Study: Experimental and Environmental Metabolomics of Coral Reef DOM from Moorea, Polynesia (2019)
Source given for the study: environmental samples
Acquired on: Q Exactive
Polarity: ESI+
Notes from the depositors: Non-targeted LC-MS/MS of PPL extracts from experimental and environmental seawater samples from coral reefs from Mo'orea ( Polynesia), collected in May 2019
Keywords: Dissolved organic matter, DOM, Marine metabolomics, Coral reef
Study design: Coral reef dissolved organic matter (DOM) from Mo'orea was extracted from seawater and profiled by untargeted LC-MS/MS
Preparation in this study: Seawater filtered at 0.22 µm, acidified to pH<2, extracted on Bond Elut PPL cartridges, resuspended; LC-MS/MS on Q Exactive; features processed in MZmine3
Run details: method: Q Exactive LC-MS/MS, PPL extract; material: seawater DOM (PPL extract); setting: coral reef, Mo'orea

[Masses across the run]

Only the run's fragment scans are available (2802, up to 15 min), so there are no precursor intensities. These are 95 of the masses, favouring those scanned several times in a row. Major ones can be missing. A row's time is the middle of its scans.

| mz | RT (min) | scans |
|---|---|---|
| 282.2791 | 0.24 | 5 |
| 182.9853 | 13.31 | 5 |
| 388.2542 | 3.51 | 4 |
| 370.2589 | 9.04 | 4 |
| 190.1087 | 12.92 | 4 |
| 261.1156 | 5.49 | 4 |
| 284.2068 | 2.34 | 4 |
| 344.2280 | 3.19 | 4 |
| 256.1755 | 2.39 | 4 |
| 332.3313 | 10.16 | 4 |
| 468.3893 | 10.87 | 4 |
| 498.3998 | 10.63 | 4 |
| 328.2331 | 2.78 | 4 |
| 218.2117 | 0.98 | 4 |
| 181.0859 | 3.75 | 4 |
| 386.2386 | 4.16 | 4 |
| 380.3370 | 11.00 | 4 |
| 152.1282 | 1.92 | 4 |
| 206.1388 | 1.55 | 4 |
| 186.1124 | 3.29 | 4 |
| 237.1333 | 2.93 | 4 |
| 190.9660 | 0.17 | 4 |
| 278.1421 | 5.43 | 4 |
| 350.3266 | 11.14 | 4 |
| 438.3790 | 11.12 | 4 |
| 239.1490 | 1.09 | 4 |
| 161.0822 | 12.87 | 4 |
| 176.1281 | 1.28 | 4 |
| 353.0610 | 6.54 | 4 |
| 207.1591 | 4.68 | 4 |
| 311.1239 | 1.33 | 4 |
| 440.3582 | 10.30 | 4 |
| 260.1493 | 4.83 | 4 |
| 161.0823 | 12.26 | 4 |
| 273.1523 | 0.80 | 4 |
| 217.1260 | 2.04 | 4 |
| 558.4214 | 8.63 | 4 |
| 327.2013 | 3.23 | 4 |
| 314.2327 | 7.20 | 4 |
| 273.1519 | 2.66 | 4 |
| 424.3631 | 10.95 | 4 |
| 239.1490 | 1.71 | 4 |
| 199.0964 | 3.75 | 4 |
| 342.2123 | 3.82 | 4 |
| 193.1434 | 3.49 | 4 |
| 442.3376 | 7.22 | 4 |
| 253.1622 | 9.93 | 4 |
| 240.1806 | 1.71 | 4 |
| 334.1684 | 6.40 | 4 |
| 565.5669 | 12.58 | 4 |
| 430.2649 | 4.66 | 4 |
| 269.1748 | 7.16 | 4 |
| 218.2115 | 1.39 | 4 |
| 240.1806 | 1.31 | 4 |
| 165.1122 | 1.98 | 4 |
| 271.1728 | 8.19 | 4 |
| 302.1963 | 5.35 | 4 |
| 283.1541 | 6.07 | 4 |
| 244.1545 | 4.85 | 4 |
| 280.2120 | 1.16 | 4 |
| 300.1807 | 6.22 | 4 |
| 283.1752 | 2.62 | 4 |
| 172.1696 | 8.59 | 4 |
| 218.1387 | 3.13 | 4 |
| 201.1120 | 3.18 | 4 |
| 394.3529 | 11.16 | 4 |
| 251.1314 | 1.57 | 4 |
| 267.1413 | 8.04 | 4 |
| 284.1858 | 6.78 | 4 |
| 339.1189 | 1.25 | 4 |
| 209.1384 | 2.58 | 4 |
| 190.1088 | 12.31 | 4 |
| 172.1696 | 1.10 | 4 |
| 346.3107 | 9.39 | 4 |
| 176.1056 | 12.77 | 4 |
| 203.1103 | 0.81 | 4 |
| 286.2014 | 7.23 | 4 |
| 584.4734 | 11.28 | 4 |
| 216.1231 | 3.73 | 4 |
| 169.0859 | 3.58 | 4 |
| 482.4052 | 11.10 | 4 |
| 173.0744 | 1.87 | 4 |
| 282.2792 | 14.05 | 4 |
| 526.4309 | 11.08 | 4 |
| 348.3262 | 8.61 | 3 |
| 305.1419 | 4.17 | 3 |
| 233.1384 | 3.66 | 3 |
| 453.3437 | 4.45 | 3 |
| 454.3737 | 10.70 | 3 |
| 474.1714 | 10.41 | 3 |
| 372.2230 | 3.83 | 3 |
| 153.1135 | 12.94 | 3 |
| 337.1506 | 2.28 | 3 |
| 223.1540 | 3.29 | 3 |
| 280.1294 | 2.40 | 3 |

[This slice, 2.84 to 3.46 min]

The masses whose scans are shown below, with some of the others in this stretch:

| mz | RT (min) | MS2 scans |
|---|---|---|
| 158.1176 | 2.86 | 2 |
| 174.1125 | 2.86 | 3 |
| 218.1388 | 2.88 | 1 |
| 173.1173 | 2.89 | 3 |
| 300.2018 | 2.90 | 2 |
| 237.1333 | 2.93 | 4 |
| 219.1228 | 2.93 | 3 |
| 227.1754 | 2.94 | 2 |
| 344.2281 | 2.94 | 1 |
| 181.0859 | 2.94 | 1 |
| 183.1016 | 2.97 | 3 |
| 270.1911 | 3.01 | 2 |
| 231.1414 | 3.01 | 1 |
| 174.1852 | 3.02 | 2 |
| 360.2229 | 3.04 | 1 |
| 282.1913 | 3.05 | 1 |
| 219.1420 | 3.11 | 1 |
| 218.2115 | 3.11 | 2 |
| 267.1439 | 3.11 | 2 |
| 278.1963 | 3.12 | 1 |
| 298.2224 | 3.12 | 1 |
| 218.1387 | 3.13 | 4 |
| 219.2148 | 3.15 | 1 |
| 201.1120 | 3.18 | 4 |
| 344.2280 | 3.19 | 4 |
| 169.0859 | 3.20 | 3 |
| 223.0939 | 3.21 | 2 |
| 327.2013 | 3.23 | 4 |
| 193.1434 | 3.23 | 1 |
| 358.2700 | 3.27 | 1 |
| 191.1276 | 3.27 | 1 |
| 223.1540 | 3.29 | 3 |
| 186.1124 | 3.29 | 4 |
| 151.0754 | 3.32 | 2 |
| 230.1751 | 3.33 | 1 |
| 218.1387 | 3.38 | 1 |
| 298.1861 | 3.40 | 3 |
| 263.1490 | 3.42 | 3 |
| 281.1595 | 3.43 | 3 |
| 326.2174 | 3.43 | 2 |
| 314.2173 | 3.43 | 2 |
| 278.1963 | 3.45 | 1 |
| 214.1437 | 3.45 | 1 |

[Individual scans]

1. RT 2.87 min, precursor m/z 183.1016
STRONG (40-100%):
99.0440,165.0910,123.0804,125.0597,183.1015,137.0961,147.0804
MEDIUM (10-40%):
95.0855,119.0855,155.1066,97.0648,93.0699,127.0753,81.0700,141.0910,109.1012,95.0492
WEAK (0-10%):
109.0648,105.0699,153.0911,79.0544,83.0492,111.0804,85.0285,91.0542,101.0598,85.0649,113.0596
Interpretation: The ion is C10H15O3+. (p = 1.00).
Peak formulas, by exact mass: 79.0544 = C6H7+ loss of C4H8O3; 81.0700 = C6H9+ loss of C4H6O3; 83.0492 = C5H7O+ loss of C5H8O2; 93.0699 = C7H9+ loss of C3H6O3; 95.0492 = C6H7O+ loss of C4H8O2; 95.0855 = C7H11+ loss of C3H4O3; 97.0648 = C6H9O+ loss of C4H6O2; 99.0440 = C5H7O2+ loss of C5H8O; 105.0699 = C8H9+ loss of C2H6O3; 109.0648 = C7H9O+ loss of C3H6O2; 109.1012 = C8H13+ loss of C2H2O3; 119.0855 = C9H11+ loss of CH2O2 + H2O; 125.0597 = C7H9O2+ loss of C3H6O; 127.0753 = C7H11O2+ loss of C3H4O; 137.0961 = C9H13O+ loss of CH2O2; 141.0910 = C8H13O2+ loss of C2H2O; 147.0804 = C10H11O+ loss of 2 H2O; 153.0911 = C9H13O2+ loss of CH2O; 155.1066 = C9H15O2+ loss of CO; 165.0910 = C10H13O2+ loss of H2O; 183.1015 = precursor

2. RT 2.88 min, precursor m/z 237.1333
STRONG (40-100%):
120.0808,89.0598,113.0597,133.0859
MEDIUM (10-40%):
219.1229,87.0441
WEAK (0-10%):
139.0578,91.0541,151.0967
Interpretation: Neutral losses: H2O to 219.1229. Fragments with one fitting formula: 133.0859 C6H13O3+, 120.0808 C8H10N+, 89.0598 C4H9O2+, 87.0441 C4H7O2+. Often a marker: 133.0859 (polyethylene glycol unit), 120.0808 (phenylalanine immonium), 89.0598 (polyethylene glycol unit); isomers are possible.

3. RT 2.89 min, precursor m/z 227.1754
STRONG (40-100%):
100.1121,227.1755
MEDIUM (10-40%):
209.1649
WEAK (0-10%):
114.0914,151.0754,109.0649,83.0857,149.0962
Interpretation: The ion is C12H23N2O2+. (p = 1.00).
Peak formulas, by exact mass: 100.1121 = C6H14N+ loss of C6H9NO2; 109.0649 = C7H9O+ loss of C5H14N2O; 114.0914 = C6H12NO+ loss of C6H11NO; 209.1649 = C12H21N2O+ loss of H2O; 227.1755 = precursor

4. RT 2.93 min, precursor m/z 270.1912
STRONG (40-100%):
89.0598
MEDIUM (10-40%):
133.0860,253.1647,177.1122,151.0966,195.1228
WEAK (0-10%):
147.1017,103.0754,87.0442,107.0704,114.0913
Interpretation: C11H28NO6+; most likely C11H24O6 as [M+NH4]+. No structure assigned. (p = 0.99).
Peak formulas, by exact mass: 87.0442 = C4H7O2+; 89.0598 = C4H9O2+; 103.0754 = C5H11O2+; 133.0860 = C6H13O3+; 147.1017 = C7H15O3+; 151.0966 = C6H15O4+ loss of C5H13NO2; 177.1122 = C8H17O4+; 195.1228 = C8H19O5+ loss of C3H9NO; 253.1647 = C11H25O6+ loss of NH3
Possible structures for C11H24O6 [M+NH4]+ (probability): CC(CO)OCCOCCOCCOCCO (in silico) 10%; CC(O)COCCOCCOCCOCCO 10%; 2,5,8,11,14-Pentaoxahexadecan-16-ol, COCCOCCOCCOCCOCCO 7%; none of these 73%

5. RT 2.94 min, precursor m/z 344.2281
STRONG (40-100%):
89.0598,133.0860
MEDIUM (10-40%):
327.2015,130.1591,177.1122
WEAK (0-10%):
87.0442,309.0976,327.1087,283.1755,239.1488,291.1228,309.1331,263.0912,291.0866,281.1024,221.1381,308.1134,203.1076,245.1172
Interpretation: The ion is C14H34NO8+. (p = 1.00).
Peak formulas, by exact mass: 87.0442 = C4H7O2+; 89.0598 = C4H9O2+; 133.0860 = C6H13O3+; 177.1122 = C8H17O4+; 327.2015 = C14H31O8+ loss of NH3

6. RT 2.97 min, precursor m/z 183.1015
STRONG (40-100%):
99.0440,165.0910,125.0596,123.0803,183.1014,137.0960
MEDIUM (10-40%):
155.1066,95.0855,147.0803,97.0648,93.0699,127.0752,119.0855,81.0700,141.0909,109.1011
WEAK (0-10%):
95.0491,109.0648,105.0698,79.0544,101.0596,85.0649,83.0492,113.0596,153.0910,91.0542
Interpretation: The ion is C10H15O3+. (p = 1.00).
Peak formulas, by exact mass: 81.0700 = C6H9+ loss of C4H6O3; 93.0699 = C7H9+ loss of C3H6O3; 95.0491 = C6H7O+ loss of C4H8O2; 95.0855 = C7H11+ loss of C3H4O3; 97.0648 = C6H9O+ loss of C4H6O2; 99.0440 = C5H7O2+ loss of C5H8O; 105.0698 = C8H9+ loss of C2H6O3; 109.0648 = C7H9O+ loss of C3H6O2; 109.1011 = C8H13+ loss of C2H2O3; 119.0855 = C9H11+ loss of CH2O2 + H2O; 125.0596 = C7H9O2+ loss of C3H6O; 127.0752 = C7H11O2+ loss of C3H4O; 137.0960 = C9H13O+ loss of CH2O2; 141.0909 = C8H13O2+ loss of C2H2O; 147.0803 = C10H11O+ loss of 2 H2O; 155.1066 = C9H15O2+ loss of CO; 165.0910 = C10H13O2+ loss of H2O; 183.1014 = precursor

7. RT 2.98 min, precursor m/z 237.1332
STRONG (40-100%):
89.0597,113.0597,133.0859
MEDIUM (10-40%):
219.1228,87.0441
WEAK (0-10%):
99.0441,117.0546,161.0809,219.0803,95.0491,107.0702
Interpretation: C10H21O6+; most likely C10H20O6 as [M+H]+. No structure assigned. (p = 0.98).
Peak formulas, by exact mass: 87.0441 = C4H7O2+ loss of C6H14O4; 89.0597 = C4H9O2+ loss of C6H12O4; 99.0441 = C5H7O2+; 113.0597 = C6H9O2+; 117.0546 = C5H9O3+ loss of C5H12O3; 133.0859 = C6H13O3+ loss of C4H8O3; 219.1228 = C10H19O5+ loss of H2O

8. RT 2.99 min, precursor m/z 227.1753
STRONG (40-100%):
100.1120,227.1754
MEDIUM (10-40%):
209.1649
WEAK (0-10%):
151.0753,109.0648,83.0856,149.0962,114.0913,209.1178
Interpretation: The ion is C12H23N2O2+. (p = 1.00).
Peak formulas, by exact mass: 83.0856 = C6H11+ loss of C6H12N2O2; 100.1120 = C6H14N+ loss of C6H9NO2; 109.0648 = C7H9O+ loss of C5H14N2O; 209.1649 = C12H21N2O+ loss of H2O; 227.1754 = precursor

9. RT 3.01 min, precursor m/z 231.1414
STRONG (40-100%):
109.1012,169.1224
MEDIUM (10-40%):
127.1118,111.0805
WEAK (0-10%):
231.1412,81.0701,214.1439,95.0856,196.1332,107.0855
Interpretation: The ion is C12H23O2S+. (p = 0.99).
Peak formulas, by exact mass: 81.0701 = C6H9+ loss of C6H14O2S; 109.1012 = C8H13+ loss of C4H10O2S; 111.0805 = C7H11O+ loss of C5H12OS; 127.1118 = C8H15O+ loss of C4H8OS; 169.1224 = C10H17O2+ loss of C2H6S; 231.1412 = precursor

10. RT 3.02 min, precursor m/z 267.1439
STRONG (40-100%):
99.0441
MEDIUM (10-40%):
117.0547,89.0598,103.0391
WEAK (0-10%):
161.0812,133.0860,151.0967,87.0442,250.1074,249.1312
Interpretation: C11H23O7+; most likely C11H22O7 as [M+H]+. No structure assigned. (p = 0.95).
Peak formulas, by exact mass: 89.0598 = C4H9O2+ loss of C7H14O5; 99.0441 = C5H7O2+; 103.0391 = C4H7O3+ loss of C7H16O4; 117.0547 = C5H9O3+ loss of C6H14O4; 133.0860 = C6H13O3+ loss of C5H10O4; 151.0967 = C6H15O4+ loss of C5H8O3; 161.0812 = C7H13O4+ loss of C4H10O3
Possible structures for C11H22O7 [M+H]+ (probability): O=C(O)CCOCCOCCOCCOCCO (in silico) 4%; O=C(CCO)OCCOCCOCCOCCO (in silico) 3%; O=C(CCOCCO)OCCOCCOCCO (in silico) 3%; none of these 90%

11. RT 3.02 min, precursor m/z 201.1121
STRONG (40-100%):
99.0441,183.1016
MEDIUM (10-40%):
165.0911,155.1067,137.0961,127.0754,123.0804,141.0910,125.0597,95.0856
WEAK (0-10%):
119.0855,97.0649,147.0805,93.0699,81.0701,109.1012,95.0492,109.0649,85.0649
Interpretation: The ion is C10H17O4+. (p = 1.00).
Peak formulas, by exact mass: 81.0701 = C6H9+ loss of C4H8O4; 93.0699 = C7H9+ loss of C3H8O4; 95.0856 = C7H11+ loss of C3H6O4; 97.0649 = C6H9O+ loss of C4H8O3; 99.0441 = C5H7O2+ loss of C5H10O2; 109.1012 = C8H13+ loss of C2H4O4; 119.0855 = C9H11+; 125.0597 = C7H9O2+ loss of C3H8O2; 127.0754 = C7H11O2+ loss of C3H6O2; 137.0961 = C9H13O+ loss of CH2O2 + H2O; 141.0910 = C8H13O2+ loss of C2H4O2; 147.0805 = C10H11O+ loss of 3 H2O; 155.1067 = C9H15O2+ loss of CH2O2; 165.0911 = C10H13O2+ loss of 2 H2O; 183.1016 = C10H15O3+ loss of H2O

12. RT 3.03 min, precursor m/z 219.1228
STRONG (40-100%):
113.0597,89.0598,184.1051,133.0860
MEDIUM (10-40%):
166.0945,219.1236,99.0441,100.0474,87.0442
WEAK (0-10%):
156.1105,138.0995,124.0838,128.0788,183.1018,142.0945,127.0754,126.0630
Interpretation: Elutes with scan 7, and the two masses fit one molecule, C10H20O6, as [M+H]+ there and [M+H-H2O]+ here. That would make the ion C10H19O5+.
Peak formulas, by exact mass: 87.0442 = C4H7O2+ loss of C6H12O3; 89.0598 = C4H9O2+ loss of C6H10O3; 99.0441 = C5H7O2+ loss of C5H12O3; 113.0597 = C6H9O2+ loss of C4H10O3; 133.0860 = C6H13O3+ loss of C4H6O2; 219.1236 = precursor

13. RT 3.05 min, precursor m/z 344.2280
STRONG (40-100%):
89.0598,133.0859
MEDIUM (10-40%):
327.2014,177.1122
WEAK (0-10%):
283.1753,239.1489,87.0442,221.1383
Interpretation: C14H30O8, seen as [M+NH4]+; assigned to heptaethylene glycol, OCCOCCOCCOCCOCCOCCOCCO. (p = 0.96).
Peak formulas, by exact mass: 89.0598 = C4H9O2+; 133.0859 = C6H13O3+; 177.1122 = C8H17O4+; 327.2014 = C14H31O8+ loss of NH3
Possible structures for C14H30O8 [M+NH4]+ (probability): heptaethylene glycol, OCCOCCOCCOCCOCCOCCOCCO 96%; none of these 4%

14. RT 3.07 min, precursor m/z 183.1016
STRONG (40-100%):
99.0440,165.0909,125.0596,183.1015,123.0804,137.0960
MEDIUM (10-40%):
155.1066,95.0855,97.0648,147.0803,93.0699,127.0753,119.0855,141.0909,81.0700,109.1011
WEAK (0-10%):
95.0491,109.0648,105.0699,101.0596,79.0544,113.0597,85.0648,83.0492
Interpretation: The ion is C10H15O3+. (p = 1.00).
Peak formulas, by exact mass: 81.0700 = C6H9+ loss of C4H6O3; 93.0699 = C7H9+ loss of C3H6O3; 95.0491 = C6H7O+ loss of C4H8O2; 95.0855 = C7H11+ loss of C3H4O3; 97.0648 = C6H9O+ loss of C4H6O2; 99.0440 = C5H7O2+ loss of C5H8O; 109.0648 = C7H9O+ loss of C3H6O2; 109.1011 = C8H13+ loss of C2H2O3; 119.0855 = C9H11+ loss of CH2O2 + H2O; 125.0596 = C7H9O2+ loss of C3H6O; 127.0753 = C7H11O2+ loss of C3H4O; 137.0960 = C9H13O+ loss of CH2O2; 141.0909 = C8H13O2+ loss of C2H2O; 147.0803 = C10H11O+ loss of 2 H2O; 155.1066 = C9H15O2+ loss of CO; 165.0909 = C10H13O2+ loss of H2O; 183.1015 = precursor

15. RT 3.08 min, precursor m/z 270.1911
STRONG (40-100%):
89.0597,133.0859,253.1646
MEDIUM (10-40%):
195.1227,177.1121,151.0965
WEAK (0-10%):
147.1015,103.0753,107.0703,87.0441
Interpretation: C11H28NO6+; most likely C11H24O6 as [M+NH4]+. No structure assigned. (p = 0.99). Class: Organooxygen compounds.
Peak formulas, by exact mass: 89.0597 = C4H9O2+; 103.0753 = C5H11O2+; 133.0859 = C6H13O3+; 147.1015 = C7H15O3+; 151.0965 = C6H15O4+ loss of C5H13NO2; 177.1121 = C8H17O4+; 195.1227 = C8H19O5+ loss of C3H9NO; 253.1646 = C11H25O6+ loss of NH3
Possible structures for C11H24O6 [M+NH4]+ (probability): CC(CO)OCCOCCOCCOCCO (in silico) 10%; CC(O)COCCOCCOCCOCCO 10%; 2,5,8,11,14-Pentaoxahexadecan-16-ol, COCCOCCOCCOCCOCCO 7%; none of these 73%

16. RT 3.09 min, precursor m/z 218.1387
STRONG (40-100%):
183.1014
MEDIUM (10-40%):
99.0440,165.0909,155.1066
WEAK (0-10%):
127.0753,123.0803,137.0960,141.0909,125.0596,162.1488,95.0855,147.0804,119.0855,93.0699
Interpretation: C10H20NO4+; most likely C10H16O4 as [M+NH4]+. No structure assigned. (p = 1.00).
Peak formulas, by exact mass: 99.0440 = C5H7O2+ loss of C5H13NO2; 125.0596 = C7H9O2+; 127.0753 = C7H11O2+ loss of C3H9NO2; 137.0960 = C9H13O+; 141.0909 = C8H13O2+ loss of C2H7NO2; 155.1066 = C9H15O2+ loss of CH5NO2; 165.0909 = C10H13O2+ loss of 2 H2O + NH3; 183.1014 = C10H15O3+ loss of H2O + NH3
Possible structures for C10H16O4 [M+NH4]+ (probability): 6,9-dioxo-decanoic acid, CC(=O)CCC(=O)CCCCC(=O)O 22%; none of these 78%

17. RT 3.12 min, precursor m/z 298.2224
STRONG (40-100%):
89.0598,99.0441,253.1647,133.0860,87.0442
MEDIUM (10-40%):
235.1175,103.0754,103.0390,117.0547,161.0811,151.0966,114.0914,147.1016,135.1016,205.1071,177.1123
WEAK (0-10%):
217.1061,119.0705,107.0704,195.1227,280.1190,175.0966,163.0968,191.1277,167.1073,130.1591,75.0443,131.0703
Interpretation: C13H32NO6+; most likely C13H28O6 as [M+NH4]+. No structure assigned. (p = 0.89).
Peak formulas, by exact mass: 87.0442 = C4H7O2+; 89.0598 = C4H9O2+; 99.0441 = C5H7O2+; 103.0390 = C4H7O3+; 103.0754 = C5H11O2+; 107.0704 = C4H11O3+ loss of C9H21NO3; 117.0547 = C5H9O3+; 119.0705 = C5H11O3+; 133.0860 = C6H13O3+; 135.1016 = C6H15O3+ loss of C7H17NO3; 147.1016 = C7H15O3+; 151.0966 = C6H15O4+ loss of C7H17NO2; 161.0811 = C7H13O4+; 163.0968 = C7H15O4+; 167.1073 = C10H15O2+; 195.1227 = C8H19O5+ loss of C5H13NO; 253.1647 = C11H25O6+ loss of C2H7N

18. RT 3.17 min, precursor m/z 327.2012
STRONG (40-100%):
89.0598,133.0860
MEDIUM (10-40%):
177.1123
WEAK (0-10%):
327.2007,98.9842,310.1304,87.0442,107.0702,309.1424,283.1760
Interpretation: Comes out with scan 13, and together they fit one molecule, C14H30O8, as [M+NH4]+ there and [M+H]+ here. That would make the ion C14H31O8+.
Peak formulas, by exact mass: 89.0598 = C4H9O2+; 133.0860 = C6H13O3+ loss of C8H18O5; 177.1123 = C8H17O4+ loss of C6H14O4; 327.2007 = precursor

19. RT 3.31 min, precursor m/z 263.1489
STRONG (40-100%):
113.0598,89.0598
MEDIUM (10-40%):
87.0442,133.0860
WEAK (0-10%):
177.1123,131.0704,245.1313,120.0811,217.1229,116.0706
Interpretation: The ion is C12H23O6+. (p = 0.97).
Peak formulas, by exact mass: 87.0442 = C4H7O2+ loss of C8H16O4; 89.0598 = C4H9O2+ loss of C8H14O4; 113.0598 = C6H9O2+ loss of C6H14O4; 133.0860 = C6H13O3+ loss of C6H10O3; 177.1123 = C8H17O4+ loss of C4H6O2

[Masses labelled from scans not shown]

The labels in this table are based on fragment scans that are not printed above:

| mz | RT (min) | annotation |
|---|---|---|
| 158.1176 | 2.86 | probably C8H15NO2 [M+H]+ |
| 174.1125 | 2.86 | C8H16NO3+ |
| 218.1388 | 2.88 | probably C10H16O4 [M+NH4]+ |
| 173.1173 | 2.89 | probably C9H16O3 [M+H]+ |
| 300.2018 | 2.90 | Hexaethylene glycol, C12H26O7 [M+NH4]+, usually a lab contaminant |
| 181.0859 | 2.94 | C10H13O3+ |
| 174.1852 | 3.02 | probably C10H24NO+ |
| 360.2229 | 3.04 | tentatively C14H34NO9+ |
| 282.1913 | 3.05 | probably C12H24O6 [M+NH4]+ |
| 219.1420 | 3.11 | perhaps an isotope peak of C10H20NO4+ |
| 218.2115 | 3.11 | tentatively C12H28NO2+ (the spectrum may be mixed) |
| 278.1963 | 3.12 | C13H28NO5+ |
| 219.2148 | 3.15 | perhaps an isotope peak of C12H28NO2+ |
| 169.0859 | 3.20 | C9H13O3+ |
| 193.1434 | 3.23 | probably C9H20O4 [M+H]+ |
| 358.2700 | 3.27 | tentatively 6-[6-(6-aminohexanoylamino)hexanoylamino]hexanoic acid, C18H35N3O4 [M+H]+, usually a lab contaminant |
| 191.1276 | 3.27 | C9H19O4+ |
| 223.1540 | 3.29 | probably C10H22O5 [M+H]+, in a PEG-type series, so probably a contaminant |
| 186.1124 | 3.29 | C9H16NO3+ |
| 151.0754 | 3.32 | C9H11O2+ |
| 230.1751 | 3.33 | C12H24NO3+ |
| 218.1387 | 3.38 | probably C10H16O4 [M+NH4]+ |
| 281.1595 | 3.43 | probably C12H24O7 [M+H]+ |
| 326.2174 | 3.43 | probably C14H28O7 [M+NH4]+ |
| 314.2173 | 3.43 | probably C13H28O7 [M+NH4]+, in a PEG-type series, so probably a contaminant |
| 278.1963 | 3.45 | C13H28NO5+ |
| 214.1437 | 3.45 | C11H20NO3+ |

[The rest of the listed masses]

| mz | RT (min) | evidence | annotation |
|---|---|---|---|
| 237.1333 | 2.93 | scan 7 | probably C10H20O6 [M+H]+ |
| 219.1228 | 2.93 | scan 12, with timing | probably [M+H-H2O]+ of the molecule that gives 237.1333 (C10H20O6) |
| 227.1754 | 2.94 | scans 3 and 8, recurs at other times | C12H23N2O2+ (perhaps background, or a peak's tail) |
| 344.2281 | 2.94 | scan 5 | C14H34NO8+, in a PEG-type series, so probably a contaminant |
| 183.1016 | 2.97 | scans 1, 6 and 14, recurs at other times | C10H15O3+ (perhaps background, or a peak's tail) |
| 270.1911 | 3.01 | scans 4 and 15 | probably C11H24O6 [M+NH4]+, in a PEG-type series, so probably a contaminant |
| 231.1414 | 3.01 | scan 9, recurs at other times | C12H23O2S+ (perhaps background, or a peak's tail) |
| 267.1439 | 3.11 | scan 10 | probably C11H22O7 [M+H]+ |
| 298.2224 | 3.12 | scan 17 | probably C13H28O6 [M+NH4]+ |
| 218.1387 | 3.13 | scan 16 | probably C10H16O4 [M+NH4]+ |
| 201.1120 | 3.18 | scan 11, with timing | probably [M+H]+ of the molecule that gives 218.1387 (C10H16O4) |
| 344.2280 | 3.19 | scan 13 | heptaethylene glycol, C14H30O8 [M+NH4]+, usually a lab contaminant |
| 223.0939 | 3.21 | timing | probably [M+Na]+ of the molecule that gives 218.1387 (C10H16O4) |
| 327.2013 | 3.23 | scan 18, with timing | probably [M+H]+ of the molecule that gives 344.2280 (heptaethylene glycol), usually a lab contaminant |
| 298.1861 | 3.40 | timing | probably [M+NH4]+ of the molecule that gives 281.1595 (C12H24O7) |
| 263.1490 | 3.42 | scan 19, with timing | probably [M+H-H2O]+ of the molecule that gives 281.1595 (C12H24O7) |

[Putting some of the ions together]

- At 2.93 min, 2 masses probably come from one molecule, C10H20O6: 237.1333 [M+H]+ and 219.1228 [M+H-H2O]+.
- At 3.13 min, 3 masses probably come from one molecule, C10H16O4: 218.1387 [M+NH4]+, 201.1120 [M+H]+ and 223.0939 [M+Na]+.
- At 3.19 min, 2 masses probably come from one molecule, heptaethylene glycol (C14H30O8), usually a lab contaminant: 344.2280 [M+NH4]+ and 327.2013 [M+H]+.
- At 3.43 min, 3 masses probably come from one molecule, C12H24O7: 281.1595 [M+H]+, 298.1861 [M+NH4]+ and 263.1490 [M+H-H2O]+.